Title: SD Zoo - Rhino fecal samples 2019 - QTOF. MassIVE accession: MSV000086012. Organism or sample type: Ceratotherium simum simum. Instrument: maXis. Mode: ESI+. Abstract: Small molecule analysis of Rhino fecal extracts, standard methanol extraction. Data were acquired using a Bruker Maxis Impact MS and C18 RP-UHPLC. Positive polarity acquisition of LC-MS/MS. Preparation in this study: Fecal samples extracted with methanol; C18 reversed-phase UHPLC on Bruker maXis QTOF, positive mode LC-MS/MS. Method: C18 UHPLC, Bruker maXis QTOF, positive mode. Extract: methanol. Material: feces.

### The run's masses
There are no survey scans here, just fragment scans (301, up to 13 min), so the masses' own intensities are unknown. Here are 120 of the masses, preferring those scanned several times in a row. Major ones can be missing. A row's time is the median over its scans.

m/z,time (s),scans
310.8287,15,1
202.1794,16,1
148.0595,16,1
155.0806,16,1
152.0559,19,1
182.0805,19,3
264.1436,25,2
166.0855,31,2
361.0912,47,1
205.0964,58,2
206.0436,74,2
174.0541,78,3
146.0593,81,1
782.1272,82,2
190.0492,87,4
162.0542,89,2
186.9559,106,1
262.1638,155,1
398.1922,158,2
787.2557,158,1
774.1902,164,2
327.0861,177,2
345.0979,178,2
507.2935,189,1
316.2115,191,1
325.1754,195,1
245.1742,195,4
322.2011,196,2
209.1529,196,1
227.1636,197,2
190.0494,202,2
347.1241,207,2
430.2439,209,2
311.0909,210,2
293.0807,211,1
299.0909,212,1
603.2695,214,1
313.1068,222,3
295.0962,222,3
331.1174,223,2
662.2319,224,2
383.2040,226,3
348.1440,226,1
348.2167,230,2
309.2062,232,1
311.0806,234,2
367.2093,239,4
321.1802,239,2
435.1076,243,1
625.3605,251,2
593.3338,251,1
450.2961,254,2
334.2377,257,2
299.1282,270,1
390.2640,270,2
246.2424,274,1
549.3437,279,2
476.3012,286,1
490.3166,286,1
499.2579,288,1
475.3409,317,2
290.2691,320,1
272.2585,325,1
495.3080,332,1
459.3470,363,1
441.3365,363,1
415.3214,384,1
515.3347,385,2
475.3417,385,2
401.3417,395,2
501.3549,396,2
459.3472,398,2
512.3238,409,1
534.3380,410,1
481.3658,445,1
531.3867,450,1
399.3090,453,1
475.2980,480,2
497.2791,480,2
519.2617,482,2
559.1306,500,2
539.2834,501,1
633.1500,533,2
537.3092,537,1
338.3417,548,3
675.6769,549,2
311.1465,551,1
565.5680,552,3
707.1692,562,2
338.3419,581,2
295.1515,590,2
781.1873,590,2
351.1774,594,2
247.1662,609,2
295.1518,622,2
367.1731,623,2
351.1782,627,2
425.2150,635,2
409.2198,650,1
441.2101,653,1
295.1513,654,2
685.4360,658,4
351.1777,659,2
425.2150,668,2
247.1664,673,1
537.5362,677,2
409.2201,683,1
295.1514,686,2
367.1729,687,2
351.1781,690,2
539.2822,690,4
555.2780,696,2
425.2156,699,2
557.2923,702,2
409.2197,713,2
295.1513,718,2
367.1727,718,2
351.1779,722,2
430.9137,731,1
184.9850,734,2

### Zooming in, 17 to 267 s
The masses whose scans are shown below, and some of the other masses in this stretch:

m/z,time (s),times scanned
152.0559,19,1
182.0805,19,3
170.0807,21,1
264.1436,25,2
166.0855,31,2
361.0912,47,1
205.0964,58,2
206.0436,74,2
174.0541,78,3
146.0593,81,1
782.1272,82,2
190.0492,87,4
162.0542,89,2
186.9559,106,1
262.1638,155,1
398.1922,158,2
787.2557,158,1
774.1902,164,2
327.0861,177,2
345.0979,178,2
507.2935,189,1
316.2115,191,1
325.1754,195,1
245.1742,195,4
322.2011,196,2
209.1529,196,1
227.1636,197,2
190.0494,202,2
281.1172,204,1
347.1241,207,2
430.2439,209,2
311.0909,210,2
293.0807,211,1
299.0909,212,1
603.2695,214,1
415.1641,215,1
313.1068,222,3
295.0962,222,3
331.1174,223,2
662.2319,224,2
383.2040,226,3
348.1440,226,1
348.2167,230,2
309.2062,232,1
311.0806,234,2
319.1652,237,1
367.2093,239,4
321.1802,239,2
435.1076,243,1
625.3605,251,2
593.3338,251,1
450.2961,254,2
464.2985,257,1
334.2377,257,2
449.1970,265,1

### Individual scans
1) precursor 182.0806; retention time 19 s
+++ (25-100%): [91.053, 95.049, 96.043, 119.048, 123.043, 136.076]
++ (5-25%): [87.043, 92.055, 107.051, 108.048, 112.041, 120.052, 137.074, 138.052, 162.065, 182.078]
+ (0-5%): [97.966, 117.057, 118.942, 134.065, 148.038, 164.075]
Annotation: Likely Tyrosine, NC(Cc1ccc(O)cc1)C(=O)O (C9H11NO3, [M+H]+). Confidence 0.83. Likely class: Carboxylic acids and derivatives.
Structure candidates for C9H11NO3 [M+H]+, most likely first: 0.83 Tyrosine, NC(Cc1ccc(O)cc1)C(=O)O; 0.17 none of these
Annotated peaks: 182.078 = precursor; 148.038 = C8H6NO2+; 136.076 = C8H10NO+ tyrosine immonium; 123.043 = C7H7O2+ loss of C2H5NO; 119.048 = C8H7O+ loss of CH5NO2; 96.043 = C5H6NO+ loss of C4H6O2; 95.049 = C6H7O+ loss of C3H5NO2; 91.053 = C7H7+ benzyl/tropylium; 87.043 = C4H7O2+ loss of C5H5NO

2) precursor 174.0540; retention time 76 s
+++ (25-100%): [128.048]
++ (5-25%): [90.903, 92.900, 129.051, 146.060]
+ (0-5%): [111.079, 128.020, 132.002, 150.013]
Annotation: [M+H]+ of C10H7NO2; best candidate, uncertain: 2-quinolinecarboxylic acid, O=C(O)c1ccc2ccccc2n1. Confidence 0.64.
Structure candidates for C10H7NO2 [M+H]+, most likely first: 0.64 2-quinolinecarboxylic acid, O=C(O)c1ccc2ccccc2n1; 0.36 none of these
Annotated peaks: 146.060 = C9H8NO+ loss of CO; 128.048 = C9H6N+ loss of CH2O2

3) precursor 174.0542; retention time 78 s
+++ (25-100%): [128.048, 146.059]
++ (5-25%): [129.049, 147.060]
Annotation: [M+H]+ of C10H7NO2; best candidate, uncertain: 2-quinolinecarboxylic acid, O=C(O)c1ccc2ccccc2n1. Confidence 0.64.
Structure candidates for C10H7NO2 [M+H]+, most likely first: 0.64 2-quinolinecarboxylic acid, O=C(O)c1ccc2ccccc2n1; 0.36 none of these
Annotated peaks: 146.059 = C9H8NO+ loss of CO; 128.048 = C9H6N+ loss of CH2O2

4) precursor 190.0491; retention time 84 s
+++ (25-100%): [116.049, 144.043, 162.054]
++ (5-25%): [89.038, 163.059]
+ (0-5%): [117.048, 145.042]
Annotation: [M+H]+ of C10H7NO3; a weak lead is Kynurenic acid, O=C(O)c1cc(=O)c2ccccc2[nH]1 or something close to it. Confidence 0.53. Likely class: Quinolines and derivatives.
Structure candidates for C10H7NO3 [M+H]+, most likely first: 0.39 Kynurenic acid, O=C(O)c1cc(=O)c2ccccc2[nH]1; 0.05 8-hydroxy-2-quinolinecarboxylic acid, O=C(O)c1ccc2cccc(O)c2n1; 0.56 none of these
Annotated peaks: 162.054 = C9H8NO2+ loss of CO; 144.043 = C9H6NO+ loss of CH2O2; 116.049 = C8H6N+ loss of C2H2O3; 89.038 = C7H5+

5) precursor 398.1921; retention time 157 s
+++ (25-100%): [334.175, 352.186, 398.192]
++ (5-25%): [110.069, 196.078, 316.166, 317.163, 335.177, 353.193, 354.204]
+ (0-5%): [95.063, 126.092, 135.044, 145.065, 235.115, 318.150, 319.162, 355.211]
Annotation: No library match. Candidate ion formulas, none certain: C21H29NNaO5+ 0.09. Mass differences fit CH2O2 to 352.186, CH2O2 + H2O to 334.175.

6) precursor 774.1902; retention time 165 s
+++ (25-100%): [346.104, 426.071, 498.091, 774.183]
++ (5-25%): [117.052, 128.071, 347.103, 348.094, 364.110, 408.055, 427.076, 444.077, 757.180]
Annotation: [M+H]+ of C29H36N5O18P; best candidate, uncertain: CC(OP(=O)(O)OCC(O)C(O)C(O)Cn1c2cc(=O)ccc-2cc2c(O)nc(O)nc21)C(=O)NC(CCC(=O)NC(CCC(=O)O)C(=O)O)C(=O)O. Confidence 0.56.
Structure candidates for C29H36N5O18P [M+H]+, most likely first: 0.56 CC(OP(=O)(O)OCC(O)C(O)C(O)Cn1c2cc(=O)ccc-2cc2c(O)nc(O)nc21)C(=O)NC(CCC(=O)NC(CCC(=O)O)C(=O)O)C(=O)O; 0.44 none of these
Annotated peaks: 774.183 = precursor; 128.071 = C6H10NO2+

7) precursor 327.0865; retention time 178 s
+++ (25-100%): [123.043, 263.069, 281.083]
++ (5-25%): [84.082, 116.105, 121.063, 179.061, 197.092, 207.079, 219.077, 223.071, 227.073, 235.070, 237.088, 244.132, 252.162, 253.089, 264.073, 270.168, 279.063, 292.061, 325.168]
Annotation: Composition C18H15O6+; not identified further. This scan alone may not settle the call. Confidence 0.97.
Annotated peaks: 279.063 = C17H11O4+ loss of CH4O2; 263.069 = C17H11O3+ loss of CH2O2 + H2O; 237.088 = C16H13O2+ loss of C2H2O4; 219.077 = C16H11O+; 207.079 = C15H11O+; 123.043 = C7H7O2+

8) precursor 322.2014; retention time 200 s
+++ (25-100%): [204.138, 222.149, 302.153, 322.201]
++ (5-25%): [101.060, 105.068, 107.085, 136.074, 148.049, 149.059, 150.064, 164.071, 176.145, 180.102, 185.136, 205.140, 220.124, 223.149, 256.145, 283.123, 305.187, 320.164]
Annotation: Best ion formula, uncertain: C18H28NO4+. Confidence 0.55.
Annotated peaks: 322.201 = precursor; 223.149 = C17H19+; 222.149 = C13H20NO2+; 204.138 = C13H18NO+; 180.102 = C10H14NO2+; 164.071 = C9H10NO2+; 149.059 = C9H9O2+; 136.074 = C8H10NO+; 107.085 = C8H11+; 105.068 = C8H9+; 101.060 = C5H9O2+

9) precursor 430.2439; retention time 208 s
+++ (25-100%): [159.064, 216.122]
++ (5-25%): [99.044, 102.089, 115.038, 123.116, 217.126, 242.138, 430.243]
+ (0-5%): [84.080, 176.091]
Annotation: Likely COC(=O)CCC(=O)OCCN1C(C)(C)CC(OC(=O)CCC(=O)OC)CC1(C)C (C21H35NO8, [M+H]+). Confidence 0.78. Likely class: Carboxylic acids and derivatives.
Structure candidates for C21H35NO8 [M+H]+, most likely first: 0.78 COC(=O)CCC(=O)OCCN1C(C)(C)CC(OC(=O)CCC(=O)OC)CC1(C)C; 0.22 none of these
Annotated peaks: 430.243 = precursor; 242.138 = C12H20NO4+; 216.122 = C10H18NO4+; 159.064 = C7H11O4+; 123.116 = C9H15+; 115.038 = C5H7O3+; 102.089 = C5H12NO+; 99.044 = C5H7O2+

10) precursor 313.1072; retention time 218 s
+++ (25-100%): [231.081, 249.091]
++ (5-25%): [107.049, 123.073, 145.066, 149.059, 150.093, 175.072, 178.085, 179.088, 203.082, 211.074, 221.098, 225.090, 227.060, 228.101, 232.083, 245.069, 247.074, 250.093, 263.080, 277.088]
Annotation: Likely formula C18H16O5 ([M+H]+, ion C18H17O5+). This scan alone may not settle the call. Confidence 0.84.
Annotated peaks: 249.091 = C17H13O2+ loss of CH2O2 + H2O; 247.074 = C17H11O2+; 231.081 = C17H11O+; 225.090 = C15H13O2+ loss of C3H4O3; 211.074 = C14H11O2+; 149.059 = C9H9O2+; 107.049 = C7H7O+

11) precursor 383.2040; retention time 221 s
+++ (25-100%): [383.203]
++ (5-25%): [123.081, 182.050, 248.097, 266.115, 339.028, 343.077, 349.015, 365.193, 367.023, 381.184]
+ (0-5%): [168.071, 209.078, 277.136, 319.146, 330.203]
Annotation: Best ion formula, uncertain: C24H31O2S+. This scan alone may not settle the call.

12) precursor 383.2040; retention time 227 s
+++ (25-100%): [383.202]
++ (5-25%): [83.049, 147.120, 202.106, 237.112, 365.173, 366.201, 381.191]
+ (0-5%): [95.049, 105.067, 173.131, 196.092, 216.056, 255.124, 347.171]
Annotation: Best ion formula, uncertain: C24H31O2S+. This scan alone may not settle the call.

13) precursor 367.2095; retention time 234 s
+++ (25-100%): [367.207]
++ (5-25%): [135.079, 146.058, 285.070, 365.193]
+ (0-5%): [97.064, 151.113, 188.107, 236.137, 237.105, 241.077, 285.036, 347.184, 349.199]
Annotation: Best ion formula, uncertain: C18H32NaO6+. This scan alone may not settle the call.

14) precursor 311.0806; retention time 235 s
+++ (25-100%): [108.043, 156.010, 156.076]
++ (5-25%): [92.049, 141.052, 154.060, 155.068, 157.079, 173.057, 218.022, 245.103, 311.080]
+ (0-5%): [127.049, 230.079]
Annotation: Likely Sulfadimethoxine, COc1cc(NS(=O)(=O)c2ccc(N)cc2)nc(OC)n1 (C12H14N4O4S, [M+H]+). Confidence 0.79. Likely class: Benzene and substituted derivatives.
Structure candidates for C12H14N4O4S [M+H]+, most likely first: 0.79 Sulfadimethoxine, COc1cc(NS(=O)(=O)c2ccc(N)cc2)nc(OC)n1; 0.09 sulphamoprine, COc1cc(OC)nc(NS(=O)(=O)c2ccc(N)cc2)n1; 0.05 Sulfadoxine, COc1ncnc(NS(=O)(=O)c2ccc(N)cc2)c1OC; 0.07 none of these
Annotated peaks: 311.080 = precursor; 245.103 = C12H13N4O2+ loss of H2O2S; 218.022 = C6H8N3O4S+ loss of C6H7N; 156.076 = C6H10N3O2+; 156.010 = C6H6NO2S+; 154.060 = C6H8N3O2+; 108.043 = C6H6NO+; 92.049 = C6H6N+

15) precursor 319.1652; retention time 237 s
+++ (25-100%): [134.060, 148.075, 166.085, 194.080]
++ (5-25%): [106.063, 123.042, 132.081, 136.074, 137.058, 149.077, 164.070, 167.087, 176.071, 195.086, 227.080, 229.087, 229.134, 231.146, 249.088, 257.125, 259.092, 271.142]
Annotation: Likely formula C17H22N2O4 ([M+H]+, ion C17H23N2O4+). Confidence 0.83.
Annotated peaks: 271.142 = C16H19N2O2+ loss of CH4O2; 257.125 = C15H17N2O2+ loss of C2H6O2; 249.088 = C12H13N2O4+ loss of C5H10; 229.134 = C14H17N2O+ loss of C3H6O3; 194.080 = C10H12NO3+; 176.071 = C10H10NO2+; 166.085 = C9H12NO2+; 164.070 = C9H10NO2+; 148.075 = C9H10NO+; 137.058 = C8H9O2+; 136.074 = C8H10NO+; 134.060 = C8H8NO+; 132.081 = C9H10N+; 123.042 = C7H7O2+

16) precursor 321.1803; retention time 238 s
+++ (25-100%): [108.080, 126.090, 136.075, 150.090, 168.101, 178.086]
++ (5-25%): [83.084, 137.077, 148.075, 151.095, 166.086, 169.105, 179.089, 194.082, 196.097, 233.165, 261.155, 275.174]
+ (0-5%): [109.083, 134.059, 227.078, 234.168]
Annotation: Likely formula C17H24N2O4 ([M+H]+, ion C17H25N2O4+). This scan alone may not settle the call. Confidence 0.86.
Annotated peaks: 275.174 = C16H23N2O2+ loss of CH2O2; 233.165 = C14H21N2O+ loss of C3H4O3; 196.097 = C10H14NO3+; 194.082 = C10H12NO3+; 178.086 = C10H12NO2+; 168.101 = C9H14NO2+; 166.086 = C9H12NO2+; 150.090 = C9H12NO+; 148.075 = C9H10NO+; 136.075 = C8H10NO+; 134.059 = C8H8NO+; 126.090 = C7H12NO+; 108.080 = C7H10N+; 83.084 = C6H11+

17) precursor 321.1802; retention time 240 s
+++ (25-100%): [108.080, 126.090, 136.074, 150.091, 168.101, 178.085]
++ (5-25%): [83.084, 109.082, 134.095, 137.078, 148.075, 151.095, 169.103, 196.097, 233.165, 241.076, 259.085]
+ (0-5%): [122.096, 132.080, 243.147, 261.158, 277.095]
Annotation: Likely formula C17H24N2O4 ([M+H]+, ion C17H25N2O4+). Confidence 0.89.
Annotated peaks: 243.147 = C15H19N2O+ loss of C2H6O3; 233.165 = C14H21N2O+ loss of C3H4O3; 196.097 = C10H14NO3+; 178.085 = C10H12NO2+; 168.101 = C9H14NO2+; 150.091 = C9H12NO+; 148.075 = C9H10NO+; 136.074 = C8H10NO+; 134.095 = C9H12N+; 126.090 = C7H12NO+; 122.096 = C8H12N+; 108.080 = C7H10N+; 83.084 = C6H11+

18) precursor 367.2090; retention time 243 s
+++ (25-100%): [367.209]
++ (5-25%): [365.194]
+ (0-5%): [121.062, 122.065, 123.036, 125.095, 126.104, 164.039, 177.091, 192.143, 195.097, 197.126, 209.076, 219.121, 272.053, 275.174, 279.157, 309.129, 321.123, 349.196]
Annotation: Best ion formula, uncertain: C18H32NaO6+. This scan alone may not settle the call.

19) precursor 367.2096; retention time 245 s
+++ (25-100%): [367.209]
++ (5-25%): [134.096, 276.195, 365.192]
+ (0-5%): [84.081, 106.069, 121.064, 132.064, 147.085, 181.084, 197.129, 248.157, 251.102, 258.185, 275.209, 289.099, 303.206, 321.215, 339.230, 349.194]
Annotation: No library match. No formula scored well. Small ions: 134.096 C9H12N+, 132.064 C5H10NO3+, 84.081 C5H10N+. Often a marker: 84.081 (lysine or pipecolate immonium); isomers are possible.

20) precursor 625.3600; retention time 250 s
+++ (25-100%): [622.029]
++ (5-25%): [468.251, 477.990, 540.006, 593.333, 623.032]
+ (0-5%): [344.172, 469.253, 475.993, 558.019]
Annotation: Composition C34H49N4O7+; not identified further. This scan alone may not settle the call. Much of the strong signal is not assigned to this ion.

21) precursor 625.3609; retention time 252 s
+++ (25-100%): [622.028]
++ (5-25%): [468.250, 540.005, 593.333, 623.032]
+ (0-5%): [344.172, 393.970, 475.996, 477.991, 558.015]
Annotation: Composition C34H49N4O7+; not identified further. This scan alone may not settle the call. Much of the strong signal is not assigned to this ion.

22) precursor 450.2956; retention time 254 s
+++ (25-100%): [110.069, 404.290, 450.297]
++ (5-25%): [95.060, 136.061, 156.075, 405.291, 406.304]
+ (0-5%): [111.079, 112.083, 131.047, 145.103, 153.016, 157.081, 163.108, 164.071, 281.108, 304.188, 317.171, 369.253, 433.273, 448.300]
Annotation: Likely formula C24H39N3O5 ([M+H]+, ion C24H40N3O5+). This scan alone may not settle the call. Confidence 0.70.
Annotated peaks: 450.297 = precursor; 406.304 = C23H40N3O3+ loss of CO2; 404.290 = C23H38N3O3+ loss of CH2O2; 369.253 = C23H33N2O2+; 317.171 = C19H25O4+; 304.188 = C18H26NO3+; 164.071 = C9H10NO2+; 156.075 = C6H10N3O2+; 111.079 = C7H11O+; 110.069 = C5H8N3+; 95.060 = C5H7N2+

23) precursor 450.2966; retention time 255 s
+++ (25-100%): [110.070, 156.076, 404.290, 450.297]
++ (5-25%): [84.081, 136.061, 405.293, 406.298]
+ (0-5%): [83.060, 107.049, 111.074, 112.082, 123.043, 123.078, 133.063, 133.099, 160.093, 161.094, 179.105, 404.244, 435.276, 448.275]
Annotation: Likely formula C24H39N3O5 ([M+H]+, ion C24H40N3O5+). Confidence 0.76.
Annotated peaks: 450.297 = precursor; 404.290 = C23H38N3O3+ loss of CH2O2; 404.244 = C23H34NO5+ loss of CH6N2; 179.105 = C11H15O2+; 156.076 = C6H10N3O2+; 136.061 = C4H10NO4+; 133.099 = C10H13+; 123.043 = C7H7O2+; 110.070 = C5H8N3+; 107.049 = C7H7O+; 84.081 = C5H10N+; 83.060 = C4H7N2+

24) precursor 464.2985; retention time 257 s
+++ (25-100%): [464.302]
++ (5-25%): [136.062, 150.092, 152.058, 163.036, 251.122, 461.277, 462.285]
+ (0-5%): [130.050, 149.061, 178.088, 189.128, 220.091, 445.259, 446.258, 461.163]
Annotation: Best ion formula, uncertain: C26H42NO6+. This scan alone may not settle the call.

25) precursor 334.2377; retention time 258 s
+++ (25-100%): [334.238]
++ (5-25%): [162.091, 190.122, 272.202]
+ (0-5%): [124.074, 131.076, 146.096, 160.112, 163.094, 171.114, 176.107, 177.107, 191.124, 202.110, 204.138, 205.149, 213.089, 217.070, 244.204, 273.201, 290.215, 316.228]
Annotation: Likely formula C20H31NO3 ([M+H]+, ion C20H32NO3+). Confidence 0.84.
Annotated peaks: 334.238 = precursor; 272.202 = C18H26NO+ loss of C2H6O2; 244.204 = C17H26N+ loss of C3H6O3; 204.138 = C13H18NO+; 190.122 = C12H16NO+; 176.107 = C11H14NO+; 162.091 = C10H12NO+; 160.112 = C11H14N+; 146.096 = C10H12N+; 124.074 = C7H10NO+

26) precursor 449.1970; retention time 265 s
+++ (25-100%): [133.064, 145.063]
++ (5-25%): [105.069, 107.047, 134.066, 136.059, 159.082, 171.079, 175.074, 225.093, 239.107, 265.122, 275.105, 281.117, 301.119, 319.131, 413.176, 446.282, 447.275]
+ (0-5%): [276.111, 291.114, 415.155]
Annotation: Likely formula C27H28O6 ([M+H]+, ion C27H29O6+). Confidence 0.85.
Annotated peaks: 415.155 = C26H23O5+; 413.176 = C27H25O4+ loss of 2 H2O; 319.131 = C21H19O3+; 301.119 = C21H17O2+; 281.117 = C18H17O3+; 275.105 = C19H15O2+; 265.122 = C18H17O2+; 239.107 = C16H15O2+; 175.074 = C11H11O2+; 171.079 = C12H11O+; 145.063 = C10H9O+; 133.064 = C9H9O+; 105.069 = C8H9+

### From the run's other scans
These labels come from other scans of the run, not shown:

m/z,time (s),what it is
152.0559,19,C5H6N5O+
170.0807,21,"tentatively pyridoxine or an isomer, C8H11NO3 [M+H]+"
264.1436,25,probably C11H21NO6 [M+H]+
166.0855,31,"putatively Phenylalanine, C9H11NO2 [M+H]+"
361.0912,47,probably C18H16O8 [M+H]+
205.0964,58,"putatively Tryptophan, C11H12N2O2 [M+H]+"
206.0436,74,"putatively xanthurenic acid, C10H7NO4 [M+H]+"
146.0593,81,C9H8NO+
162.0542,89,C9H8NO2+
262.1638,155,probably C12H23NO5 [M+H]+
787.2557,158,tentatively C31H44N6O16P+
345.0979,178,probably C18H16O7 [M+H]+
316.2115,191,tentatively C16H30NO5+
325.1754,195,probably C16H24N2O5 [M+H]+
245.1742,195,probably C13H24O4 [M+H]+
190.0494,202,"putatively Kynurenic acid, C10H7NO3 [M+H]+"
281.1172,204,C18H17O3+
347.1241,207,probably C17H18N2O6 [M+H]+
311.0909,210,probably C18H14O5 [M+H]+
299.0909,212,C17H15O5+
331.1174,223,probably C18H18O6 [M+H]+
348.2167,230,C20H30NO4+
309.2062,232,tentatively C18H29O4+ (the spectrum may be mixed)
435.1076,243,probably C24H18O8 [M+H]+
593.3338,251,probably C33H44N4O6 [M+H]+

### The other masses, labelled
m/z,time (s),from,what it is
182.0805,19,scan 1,"likely Tyrosine, C9H11NO3 [M+H]+"
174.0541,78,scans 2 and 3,"tentatively 2-quinolinecarboxylic acid, C10H7NO2 [M+H]+"
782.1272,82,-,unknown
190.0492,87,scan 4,"tentatively Kynurenic acid or an isomer, C10H7NO3 [M+H]+"
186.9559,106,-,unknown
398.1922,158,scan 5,unknown
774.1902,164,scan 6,"tentatively CC(OP(=O)(O)OCC(O)C(O)C(O)Cn1c2cc(=O)ccc-2cc2c(O)nc(O)nc21)C(=O)NC(CCC(=O)NC(CCC(=O)O)C(=O)O)C(=O)O, C29H36N5O18P [M+H]+"
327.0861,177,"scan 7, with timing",probably [M+H-H2O]+ of the molecule that gives 345.0979 (C18H16O7)
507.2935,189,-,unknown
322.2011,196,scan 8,tentatively C18H28NO4+
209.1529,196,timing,probably [M+H-2H2O]+ of the molecule that gives 245.1742 (C13H24O4)
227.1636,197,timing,probably [M+H-H2O]+ of the molecule that gives 245.1742 (C13H24O4)
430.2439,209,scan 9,"likely COC(=O)CCC(=O)OCCN1C(C)(C)CC(OC(=O)CCC(=O)OC)CC1(C)C, C21H35NO8 [M+H]+, usually a lab contaminant"
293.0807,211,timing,probably [M+H-H2O]+ of the molecule that gives 311.0909 (C18H14O5)
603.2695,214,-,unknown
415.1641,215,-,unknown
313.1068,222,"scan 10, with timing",probably [M+H-H2O]+ of the molecule that gives 331.1174 (C18H18O6)
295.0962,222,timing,probably [M+H-2H2O]+ of the molecule that gives 331.1174 (C18H18O6)
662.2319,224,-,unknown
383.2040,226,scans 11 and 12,tentatively C24H31O2S+
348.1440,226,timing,probably [M+NH4]+ of the molecule that gives 331.1174 (C18H18O6)
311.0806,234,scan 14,"likely Sulfadimethoxine, C12H14N4O4S [M+H]+, often an added standard"
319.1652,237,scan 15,probably C17H22N2O4 [M+H]+
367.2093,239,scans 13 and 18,tentatively C18H32NaO6+
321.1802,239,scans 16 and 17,probably C17H24N2O4 [M+H]+
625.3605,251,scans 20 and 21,probably C34H49N4O7+ (the spectrum may be mixed)
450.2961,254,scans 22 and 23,probably C24H39N3O5 [M+H]+
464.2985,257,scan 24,tentatively C26H42NO6+
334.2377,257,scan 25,probably C20H31NO3 [M+H]+
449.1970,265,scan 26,probably C27H28O6 [M+H]+

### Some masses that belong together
- At 178 s, 2 masses probably come from one molecule, C18H16O7: 345.0979 [M+H]+ and 327.0861 [M+H-H2O]+.
- At 195 s, 3 masses probably come from one molecule, C13H24O4: 245.1742 [M+H]+, 227.1636 [M+H-H2O]+ and 209.1529 [M+H-2H2O]+.
- At 210 s, 2 masses probably come from one molecule, C18H14O5: 311.0909 [M+H]+ and 293.0807 [M+H-H2O]+.
- At 223 s, 4 masses probably come from one molecule, C18H18O6: 331.1174 [M+H]+, 348.1440 [M+NH4]+, 313.1068 [M+H-H2O]+ and 295.0962 [M+H-2H2O]+.